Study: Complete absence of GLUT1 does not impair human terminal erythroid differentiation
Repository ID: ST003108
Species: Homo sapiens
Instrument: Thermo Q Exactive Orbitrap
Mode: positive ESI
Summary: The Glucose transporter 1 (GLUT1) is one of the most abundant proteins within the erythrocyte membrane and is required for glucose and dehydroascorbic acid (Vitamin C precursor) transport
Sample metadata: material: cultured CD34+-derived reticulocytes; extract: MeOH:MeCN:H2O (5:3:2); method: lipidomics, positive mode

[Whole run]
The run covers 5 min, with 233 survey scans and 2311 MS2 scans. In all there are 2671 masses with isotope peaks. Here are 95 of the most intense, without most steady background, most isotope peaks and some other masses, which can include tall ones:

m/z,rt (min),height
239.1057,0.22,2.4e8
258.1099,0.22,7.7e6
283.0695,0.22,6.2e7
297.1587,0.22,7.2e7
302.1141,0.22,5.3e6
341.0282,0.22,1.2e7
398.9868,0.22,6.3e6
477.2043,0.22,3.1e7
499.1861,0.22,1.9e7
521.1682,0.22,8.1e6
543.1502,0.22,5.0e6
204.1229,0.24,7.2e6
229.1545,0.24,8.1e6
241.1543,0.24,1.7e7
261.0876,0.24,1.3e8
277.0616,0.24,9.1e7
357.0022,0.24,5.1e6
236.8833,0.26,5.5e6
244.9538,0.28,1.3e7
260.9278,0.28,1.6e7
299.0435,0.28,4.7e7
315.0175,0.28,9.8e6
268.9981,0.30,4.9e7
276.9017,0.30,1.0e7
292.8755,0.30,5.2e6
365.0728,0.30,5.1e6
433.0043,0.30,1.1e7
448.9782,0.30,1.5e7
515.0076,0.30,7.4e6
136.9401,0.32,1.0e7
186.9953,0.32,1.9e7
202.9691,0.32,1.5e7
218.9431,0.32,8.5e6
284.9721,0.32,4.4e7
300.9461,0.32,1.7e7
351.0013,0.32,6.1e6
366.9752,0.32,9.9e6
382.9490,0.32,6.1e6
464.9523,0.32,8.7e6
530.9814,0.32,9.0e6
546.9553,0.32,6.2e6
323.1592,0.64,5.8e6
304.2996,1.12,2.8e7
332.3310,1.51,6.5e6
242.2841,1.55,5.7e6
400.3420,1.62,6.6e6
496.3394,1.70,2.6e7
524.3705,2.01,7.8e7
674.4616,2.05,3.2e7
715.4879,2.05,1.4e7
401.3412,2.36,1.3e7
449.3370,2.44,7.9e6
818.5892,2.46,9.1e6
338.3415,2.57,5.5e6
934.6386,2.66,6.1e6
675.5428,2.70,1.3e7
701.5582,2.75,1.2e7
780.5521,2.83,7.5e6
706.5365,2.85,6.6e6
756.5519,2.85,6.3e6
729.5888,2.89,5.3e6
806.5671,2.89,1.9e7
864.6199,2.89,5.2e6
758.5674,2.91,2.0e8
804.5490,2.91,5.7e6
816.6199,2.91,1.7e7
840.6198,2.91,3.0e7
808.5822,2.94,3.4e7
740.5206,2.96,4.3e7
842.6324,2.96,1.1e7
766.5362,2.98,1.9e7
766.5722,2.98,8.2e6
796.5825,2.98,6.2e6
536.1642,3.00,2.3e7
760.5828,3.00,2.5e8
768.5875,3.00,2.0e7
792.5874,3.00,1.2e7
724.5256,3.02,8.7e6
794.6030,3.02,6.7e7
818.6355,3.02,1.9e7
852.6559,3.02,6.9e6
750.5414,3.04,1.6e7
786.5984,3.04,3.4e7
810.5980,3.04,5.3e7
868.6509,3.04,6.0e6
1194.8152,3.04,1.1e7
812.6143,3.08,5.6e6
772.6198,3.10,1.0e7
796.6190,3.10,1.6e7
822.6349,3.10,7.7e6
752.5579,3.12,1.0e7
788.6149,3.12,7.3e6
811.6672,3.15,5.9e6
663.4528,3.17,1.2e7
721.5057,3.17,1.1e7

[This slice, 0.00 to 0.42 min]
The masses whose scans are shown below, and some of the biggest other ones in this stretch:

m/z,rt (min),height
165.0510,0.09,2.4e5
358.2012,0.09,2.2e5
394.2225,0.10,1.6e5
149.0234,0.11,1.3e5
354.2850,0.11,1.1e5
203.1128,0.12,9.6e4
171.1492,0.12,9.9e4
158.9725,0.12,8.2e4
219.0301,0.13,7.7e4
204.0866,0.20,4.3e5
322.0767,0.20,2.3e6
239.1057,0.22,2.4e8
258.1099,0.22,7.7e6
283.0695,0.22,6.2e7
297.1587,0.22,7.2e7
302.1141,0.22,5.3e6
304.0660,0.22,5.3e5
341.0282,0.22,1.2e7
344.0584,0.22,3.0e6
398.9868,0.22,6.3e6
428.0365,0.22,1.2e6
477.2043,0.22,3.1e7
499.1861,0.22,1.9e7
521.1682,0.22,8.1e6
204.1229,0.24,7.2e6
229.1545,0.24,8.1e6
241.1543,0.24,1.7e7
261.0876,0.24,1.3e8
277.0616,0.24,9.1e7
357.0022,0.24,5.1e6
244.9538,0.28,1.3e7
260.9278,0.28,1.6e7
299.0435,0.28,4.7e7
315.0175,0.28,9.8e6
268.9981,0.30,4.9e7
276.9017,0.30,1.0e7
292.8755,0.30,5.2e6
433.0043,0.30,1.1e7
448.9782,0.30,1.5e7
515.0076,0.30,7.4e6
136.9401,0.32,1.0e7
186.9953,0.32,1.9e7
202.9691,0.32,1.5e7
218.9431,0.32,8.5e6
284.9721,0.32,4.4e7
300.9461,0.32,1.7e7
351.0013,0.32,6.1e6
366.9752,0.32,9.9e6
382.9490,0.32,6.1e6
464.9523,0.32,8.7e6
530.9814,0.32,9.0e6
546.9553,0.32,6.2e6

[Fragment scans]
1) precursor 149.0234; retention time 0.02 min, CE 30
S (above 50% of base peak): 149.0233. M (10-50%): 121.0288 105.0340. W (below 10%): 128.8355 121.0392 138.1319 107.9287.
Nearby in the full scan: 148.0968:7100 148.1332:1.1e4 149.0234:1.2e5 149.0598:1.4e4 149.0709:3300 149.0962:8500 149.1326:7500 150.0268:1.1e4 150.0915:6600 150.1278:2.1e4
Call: The ion is C8H5O3+.
Peak formulas, by exact mass:
- m/z 105.0340 C7H5O+ (CO2 lost)
- m/z 121.0288 C7H5O2+ (CO lost)
- m/z 149.0233 C8H5O3+ (precursor)

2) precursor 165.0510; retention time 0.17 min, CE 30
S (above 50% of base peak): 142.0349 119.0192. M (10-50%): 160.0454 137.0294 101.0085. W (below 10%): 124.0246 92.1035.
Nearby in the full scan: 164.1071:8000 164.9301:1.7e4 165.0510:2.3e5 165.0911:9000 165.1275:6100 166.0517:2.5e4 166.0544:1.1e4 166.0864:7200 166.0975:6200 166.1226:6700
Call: Likely magnesium adduct ion: MgC6H9N2O2+.

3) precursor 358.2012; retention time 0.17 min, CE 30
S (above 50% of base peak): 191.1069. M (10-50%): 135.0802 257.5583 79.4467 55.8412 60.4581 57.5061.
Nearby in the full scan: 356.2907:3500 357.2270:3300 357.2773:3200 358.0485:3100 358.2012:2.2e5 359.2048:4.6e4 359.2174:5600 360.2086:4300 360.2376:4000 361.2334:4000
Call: The ion is C21H28NO4+. Class: Benzene and substituted derivatives.
Peak formulas, by exact mass:
- m/z 135.0802 C9H11O+
- m/z 191.1069 C12H15O2+

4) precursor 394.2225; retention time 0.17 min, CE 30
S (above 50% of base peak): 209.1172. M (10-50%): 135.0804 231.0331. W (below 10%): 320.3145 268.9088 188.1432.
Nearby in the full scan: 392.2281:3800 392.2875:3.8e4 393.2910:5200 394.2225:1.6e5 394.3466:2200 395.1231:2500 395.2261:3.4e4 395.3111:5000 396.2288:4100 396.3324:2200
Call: Likely Bisphenol A bis(2,3-dihydroxypropyl) ether, CC(C)(c1ccc(OCC(O)CO)cc1)c1ccc(OCC(O)CO)cc1 (C21H28O6, [M+NH4]+). Class: Benzene and substituted derivatives.
Peak formulas, by exact mass:
- m/z 135.0804 C9H11O+
- m/z 188.1432 C13H18N+
- m/z 209.1172 C12H17O3+ (piece *C(C)(C)c1ccc(OCC(O)CO)cc1)
Chance of each structure for C21H28O6 [M+NH4]+:
- Bisphenol A bis(2,3-dihydroxypropyl) ether, CC(C)(c1ccc(OCC(O)CO)cc1)c1ccc(OCC(O)CO)cc1, p=0.84
- something else, p=0.16

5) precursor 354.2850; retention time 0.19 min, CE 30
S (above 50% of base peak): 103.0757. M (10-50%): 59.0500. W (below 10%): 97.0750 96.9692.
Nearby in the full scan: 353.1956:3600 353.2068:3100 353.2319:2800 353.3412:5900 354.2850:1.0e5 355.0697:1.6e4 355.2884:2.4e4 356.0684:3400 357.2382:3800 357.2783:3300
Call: Ion formula probably C17H40NO6+.
Peak formulas, by exact mass:
- m/z 59.0500 C3H7O+
- m/z 103.0757 C5H11O2+

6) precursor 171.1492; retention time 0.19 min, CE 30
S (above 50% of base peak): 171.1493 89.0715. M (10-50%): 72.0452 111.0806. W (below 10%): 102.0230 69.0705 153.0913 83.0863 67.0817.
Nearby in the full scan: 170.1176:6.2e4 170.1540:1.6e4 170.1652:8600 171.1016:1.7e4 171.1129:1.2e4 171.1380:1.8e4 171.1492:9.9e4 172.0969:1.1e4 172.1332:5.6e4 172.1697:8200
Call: [M+H]+ of C9H18N2O; best candidate, uncertain: 3-Cyclohexyl-1,1-dimethylurea, CN(C)C(=O)NC1CCCCC1.
Peak formulas, by exact mass:
- m/z 69.0705 C5H9+
- m/z 72.0452 C3H6NO+ (C6H13N lost)
- m/z 83.0863 C6H11+ (C3H8N2O lost)
- m/z 89.0715 C3H9N2O+ (C6H10 lost)
- m/z 111.0806 C7H11O+ (C2H8N2 lost)
- m/z 171.1493 C9H19N2O+ (precursor)
Chance of each structure for C9H18N2O [M+H]+:
- 3-Cyclohexyl-1,1-dimethylurea, CN(C)C(=O)NC1CCCCC1, p=0.52
- something else, p=0.48

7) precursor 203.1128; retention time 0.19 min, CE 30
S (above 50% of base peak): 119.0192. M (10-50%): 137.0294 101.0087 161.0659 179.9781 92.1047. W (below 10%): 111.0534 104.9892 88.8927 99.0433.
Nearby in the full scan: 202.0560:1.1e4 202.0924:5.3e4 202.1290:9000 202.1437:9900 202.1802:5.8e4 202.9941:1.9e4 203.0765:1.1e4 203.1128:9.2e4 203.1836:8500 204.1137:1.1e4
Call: Likely magnesium adduct ion: MgC8H19O4+.

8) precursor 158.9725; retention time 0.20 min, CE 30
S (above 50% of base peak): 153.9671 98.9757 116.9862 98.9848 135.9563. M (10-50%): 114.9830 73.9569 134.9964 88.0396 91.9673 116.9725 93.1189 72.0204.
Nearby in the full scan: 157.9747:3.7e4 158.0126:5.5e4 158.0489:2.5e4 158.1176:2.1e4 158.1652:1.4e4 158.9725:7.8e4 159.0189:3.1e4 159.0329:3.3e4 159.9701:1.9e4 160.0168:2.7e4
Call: Likely inorganic or metal-containing ion. The spectrum may be mixed.

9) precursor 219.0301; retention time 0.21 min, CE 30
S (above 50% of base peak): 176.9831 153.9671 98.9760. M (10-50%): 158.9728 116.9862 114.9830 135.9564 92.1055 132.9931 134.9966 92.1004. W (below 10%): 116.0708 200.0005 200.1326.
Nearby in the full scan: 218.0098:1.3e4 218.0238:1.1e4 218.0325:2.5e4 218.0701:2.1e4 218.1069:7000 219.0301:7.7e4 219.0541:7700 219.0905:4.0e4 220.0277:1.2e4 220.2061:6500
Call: Likely inorganic or metal-containing ion. The spectrum may be mixed.

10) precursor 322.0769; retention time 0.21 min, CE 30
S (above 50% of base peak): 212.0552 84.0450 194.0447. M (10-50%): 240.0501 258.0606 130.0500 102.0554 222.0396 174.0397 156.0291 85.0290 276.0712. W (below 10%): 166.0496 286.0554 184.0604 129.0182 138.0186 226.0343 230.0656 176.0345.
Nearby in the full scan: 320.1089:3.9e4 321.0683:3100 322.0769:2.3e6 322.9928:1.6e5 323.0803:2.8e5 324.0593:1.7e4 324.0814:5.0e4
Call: C11H16NO10+; most likely C11H15NO10 as [M+H]+. No structure assigned.
Peak formulas, by exact mass:
- m/z 84.0450 C4H6NO+
- m/z 85.0290 C4H5O2+
- m/z 102.0554 C4H8NO2+
- m/z 129.0182 C5H5O4+
- m/z 130.0500 C5H8NO3+
- m/z 138.0186 C6H4NO3+
- m/z 156.0291 C6H6NO4+
- m/z 166.0496 C8H8NO3+
- m/z 174.0397 C6H8NO5+
- m/z 184.0604 C8H10NO4+
- m/z 194.0447 C9H8NO4+
- m/z 212.0552 C9H10NO5+
- m/z 222.0396 C10H8NO5+

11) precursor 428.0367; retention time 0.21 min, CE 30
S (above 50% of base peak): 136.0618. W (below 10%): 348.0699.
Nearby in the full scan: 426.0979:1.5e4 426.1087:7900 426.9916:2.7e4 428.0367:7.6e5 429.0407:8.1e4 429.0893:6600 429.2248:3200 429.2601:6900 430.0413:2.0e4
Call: [M+H]+ of C10H15N5O10P2; best candidate, uncertain: Adenosine 5'-diphosphate, Nc1ncnc2c1ncn2C1OC(COP(=O)(O)OP(=O)(O)O)C(O)C1O. Class: Purine nucleotides.
Chance of each structure for C10H15N5O10P2 [M+H]+:
- Adenosine 5'-diphosphate, Nc1ncnc2c1ncn2C1OC(COP(=O)(O)OP(=O)(O)O)C(O)C1O, p=0.69
- Adenosine 3',5'-diphosphate, Nc1ncnc2c1ncn2C1OC(COP(=O)(O)O)C(OP(=O)(O)O)C1O, p=0.05
- something else, p=0.26

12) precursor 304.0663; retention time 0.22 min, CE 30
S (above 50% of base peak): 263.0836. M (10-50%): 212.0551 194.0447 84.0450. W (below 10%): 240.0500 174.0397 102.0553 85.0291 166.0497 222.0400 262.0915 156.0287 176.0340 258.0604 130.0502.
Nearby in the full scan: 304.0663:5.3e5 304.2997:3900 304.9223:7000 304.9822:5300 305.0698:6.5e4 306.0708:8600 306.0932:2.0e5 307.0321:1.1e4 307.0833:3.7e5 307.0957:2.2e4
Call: Ion formula probably C11H14NO9+. Much of the strong signal is not assigned to this ion.

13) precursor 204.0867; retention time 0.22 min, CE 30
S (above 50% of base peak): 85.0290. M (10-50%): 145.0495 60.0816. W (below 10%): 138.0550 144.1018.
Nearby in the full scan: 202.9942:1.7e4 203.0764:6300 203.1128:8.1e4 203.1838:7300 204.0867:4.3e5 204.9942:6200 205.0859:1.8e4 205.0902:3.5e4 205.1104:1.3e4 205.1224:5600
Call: The ion is C8H14NO5+.
Peak formulas, by exact mass:
- m/z 60.0816 C3H10N+
- m/z 85.0290 C4H5O2+
- m/z 138.0550 C7H8NO2+
- m/z 145.0495 C6H9O4+ (C2H5NO lost)

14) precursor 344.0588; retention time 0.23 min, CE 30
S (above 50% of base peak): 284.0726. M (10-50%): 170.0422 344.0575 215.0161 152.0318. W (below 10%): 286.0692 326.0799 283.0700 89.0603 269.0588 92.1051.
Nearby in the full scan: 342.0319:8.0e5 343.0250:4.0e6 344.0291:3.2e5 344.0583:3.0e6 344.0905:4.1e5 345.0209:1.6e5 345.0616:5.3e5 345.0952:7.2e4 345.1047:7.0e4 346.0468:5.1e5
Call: Elutes with scan 10, and the two masses fit one molecule, C11H15NO10, as [M+H]+ there and [M+Na]+ here. So this ion is probably C11H15NNaO10+.

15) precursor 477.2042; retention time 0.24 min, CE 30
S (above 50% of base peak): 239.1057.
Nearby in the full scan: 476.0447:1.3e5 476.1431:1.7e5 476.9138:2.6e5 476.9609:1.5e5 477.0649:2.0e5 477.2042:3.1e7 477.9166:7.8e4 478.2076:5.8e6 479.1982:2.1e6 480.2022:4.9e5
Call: The ion is C16H37N4O8S2+. Class: Diazinanes.
Peak formulas, by exact mass:
- m/z 239.1057 C14H13N3O+•

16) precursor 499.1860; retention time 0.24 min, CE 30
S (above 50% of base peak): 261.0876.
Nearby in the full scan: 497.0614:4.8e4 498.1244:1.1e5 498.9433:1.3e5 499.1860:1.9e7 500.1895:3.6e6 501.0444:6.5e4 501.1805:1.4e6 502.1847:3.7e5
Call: Elutes with scan 15, and the two masses fit one molecule, C16H36N4O8S2, as [M+H]+ there and [M+Na]+ here. The ion is then C16H36N4NaO8S2+.

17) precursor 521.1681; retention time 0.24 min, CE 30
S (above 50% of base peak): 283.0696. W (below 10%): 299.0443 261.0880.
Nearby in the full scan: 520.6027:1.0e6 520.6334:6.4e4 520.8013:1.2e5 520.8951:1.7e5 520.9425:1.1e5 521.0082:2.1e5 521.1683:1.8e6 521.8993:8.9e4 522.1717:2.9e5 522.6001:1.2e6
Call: Appears at about the same time as scan 15, and the two masses fit one molecule, C16H36N4O8S2, as [M+H]+ there and [M+2Na-H]+ here. From this scan alone: No confident formula. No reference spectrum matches.

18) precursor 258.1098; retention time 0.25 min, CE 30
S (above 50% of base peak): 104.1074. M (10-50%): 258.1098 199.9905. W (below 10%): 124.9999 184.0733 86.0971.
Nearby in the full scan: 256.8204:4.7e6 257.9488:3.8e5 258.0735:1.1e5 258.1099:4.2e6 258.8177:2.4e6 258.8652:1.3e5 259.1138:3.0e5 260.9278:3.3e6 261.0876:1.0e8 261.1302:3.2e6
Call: Putatively Glycero-3-phosphocholine (C8H21NO6P, [M]+): C[N+](C)(C)CCOP(=O)(O)OCC(O)CO. Belongs to Glycerophospholipids.
Peak formulas, by exact mass:
- m/z 86.0971 C5H12N+
- m/z 104.1074 C5H14NO+
- m/z 124.9999 C2H6O4P+
- m/z 184.0733 C5H15NO4P+ (C3H6O2 lost)
- m/z 258.1098 C8H21NO6P+ (precursor)

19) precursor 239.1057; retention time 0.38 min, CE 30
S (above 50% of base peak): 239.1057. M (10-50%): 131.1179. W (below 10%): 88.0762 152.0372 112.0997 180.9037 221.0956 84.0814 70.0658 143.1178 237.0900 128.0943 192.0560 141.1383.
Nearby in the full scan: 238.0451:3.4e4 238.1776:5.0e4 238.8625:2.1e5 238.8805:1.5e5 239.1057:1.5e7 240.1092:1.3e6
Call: [M+H]+ of 4-(2-Hydroxyethyl)-1-piperazineethanesulfonic acid (C8H18N2O4S); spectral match. O=S(=O)([O-])CCN1CC[NH+](CCO)CC1.
Peak formulas, by exact mass:
- m/z 70.0658 C4H8N+
- m/z 84.0814 C5H10N+
- m/z 88.0762 C4H10NO+
- m/z 131.1179 C6H15N2O+
- m/z 143.1178 C7H15N2O+ (CH4O3S lost)
- m/z 152.0372 C4H10NO3S+ (C4H9NO lost)
- m/z 221.0956 C8H17N2O3S+ (H2O lost)
- m/z 239.1057 C8H19N2O4S+ (precursor)

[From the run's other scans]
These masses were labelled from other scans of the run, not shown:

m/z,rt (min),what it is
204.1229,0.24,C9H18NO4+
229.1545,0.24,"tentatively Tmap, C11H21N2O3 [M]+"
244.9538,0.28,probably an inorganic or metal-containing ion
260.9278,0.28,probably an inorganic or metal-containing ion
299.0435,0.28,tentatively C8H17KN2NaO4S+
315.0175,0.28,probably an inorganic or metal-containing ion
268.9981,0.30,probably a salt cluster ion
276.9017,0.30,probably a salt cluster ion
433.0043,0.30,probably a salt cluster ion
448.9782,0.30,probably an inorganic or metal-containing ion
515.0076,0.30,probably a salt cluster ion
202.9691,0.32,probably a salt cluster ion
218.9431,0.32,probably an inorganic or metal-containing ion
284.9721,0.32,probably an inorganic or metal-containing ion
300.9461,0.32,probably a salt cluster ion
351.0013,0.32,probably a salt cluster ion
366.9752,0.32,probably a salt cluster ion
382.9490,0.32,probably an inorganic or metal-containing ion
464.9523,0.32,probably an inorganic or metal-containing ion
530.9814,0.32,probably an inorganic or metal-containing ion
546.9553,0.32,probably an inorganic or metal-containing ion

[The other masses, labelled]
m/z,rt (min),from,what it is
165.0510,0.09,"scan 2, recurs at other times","probably a magnesium adduct ion (perhaps background, or a peak's tail)"
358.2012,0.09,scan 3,C21H28NO4+
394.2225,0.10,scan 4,"likely Bisphenol A bis(2,3-dihydroxypropyl) ether, C21H28O6 [M+NH4]+, usually a lab contaminant"
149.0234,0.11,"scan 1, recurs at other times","C8H5O3+ (perhaps background, or a peak's tail)"
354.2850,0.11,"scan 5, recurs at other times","tentatively C17H40NO6+ (perhaps background, or a peak's tail)"
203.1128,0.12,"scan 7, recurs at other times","probably a magnesium adduct ion (perhaps background, or a peak's tail)"
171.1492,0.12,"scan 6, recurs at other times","tentatively 3-Cyclohexyl-1,1-dimethylurea, C9H18N2O [M+H]+ (perhaps background, or a peak's tail)"
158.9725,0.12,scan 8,probably an inorganic or metal-containing ion
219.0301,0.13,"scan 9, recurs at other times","probably an inorganic or metal-containing ion (perhaps background, or a peak's tail)"
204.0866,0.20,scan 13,C8H14NO5+
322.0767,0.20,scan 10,probably C11H15NO10 [M+H]+
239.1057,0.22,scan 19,"putatively 4-(2-Hydroxyethyl)-1-piperazineethanesulfonic acid, C8H18N2O4S [M+H]+, usually a lab contaminant"
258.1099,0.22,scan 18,"putatively Glycero-3-phosphocholine, C8H21NO6P [M]+"
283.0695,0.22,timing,"probably [M+2Na-H]+ of the molecule that gives 239.1057 (C8H18N2O4S), usually a lab contaminant"
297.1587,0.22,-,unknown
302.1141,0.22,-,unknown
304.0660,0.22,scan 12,tentatively C11H14NO9+ (the spectrum may be mixed)
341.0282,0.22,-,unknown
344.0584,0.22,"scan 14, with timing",probably [M+Na]+ of the molecule that gives 322.0767 (C11H15NO10)
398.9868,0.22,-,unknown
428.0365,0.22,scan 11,"tentatively Adenosine 5'-diphosphate, C10H15N5O10P2 [M+H]+"
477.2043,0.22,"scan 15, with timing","probably [2M+H]+ of the molecule that gives 239.1057 (C8H18N2O4S), usually a lab contaminant"
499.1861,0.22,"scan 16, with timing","probably [2M+Na]+ of the molecule that gives 239.1057 (C8H18N2O4S), usually a lab contaminant"
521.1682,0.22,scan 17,unknown
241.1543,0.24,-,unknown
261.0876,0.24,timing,"probably [M+Na]+ of the molecule that gives 239.1057 (C8H18N2O4S), usually a lab contaminant"
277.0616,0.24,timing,"probably [M+K]+ of the molecule that gives 239.1057 (C8H18N2O4S), usually a lab contaminant"
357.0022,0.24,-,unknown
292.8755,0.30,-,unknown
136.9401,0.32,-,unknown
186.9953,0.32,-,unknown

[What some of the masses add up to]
- At 0.20 min, 2 masses probably come from one molecule, C11H15NO10: 322.0767 [M+H]+ and 344.0584 [M+Na]+.
- At 0.22 min, 6 masses probably come from one molecule, putatively 4-(2-Hydroxyethyl)-1-piperazineethanesulfonic acid (C8H18N2O4S), usually a lab contaminant: 239.1057 [M+H]+, 261.0876 [M+Na]+, 277.0616 [M+K]+, 283.0695 [M+2Na-H]+, 477.2043 [2M+H]+ and 499.1861 [2M+Na]+.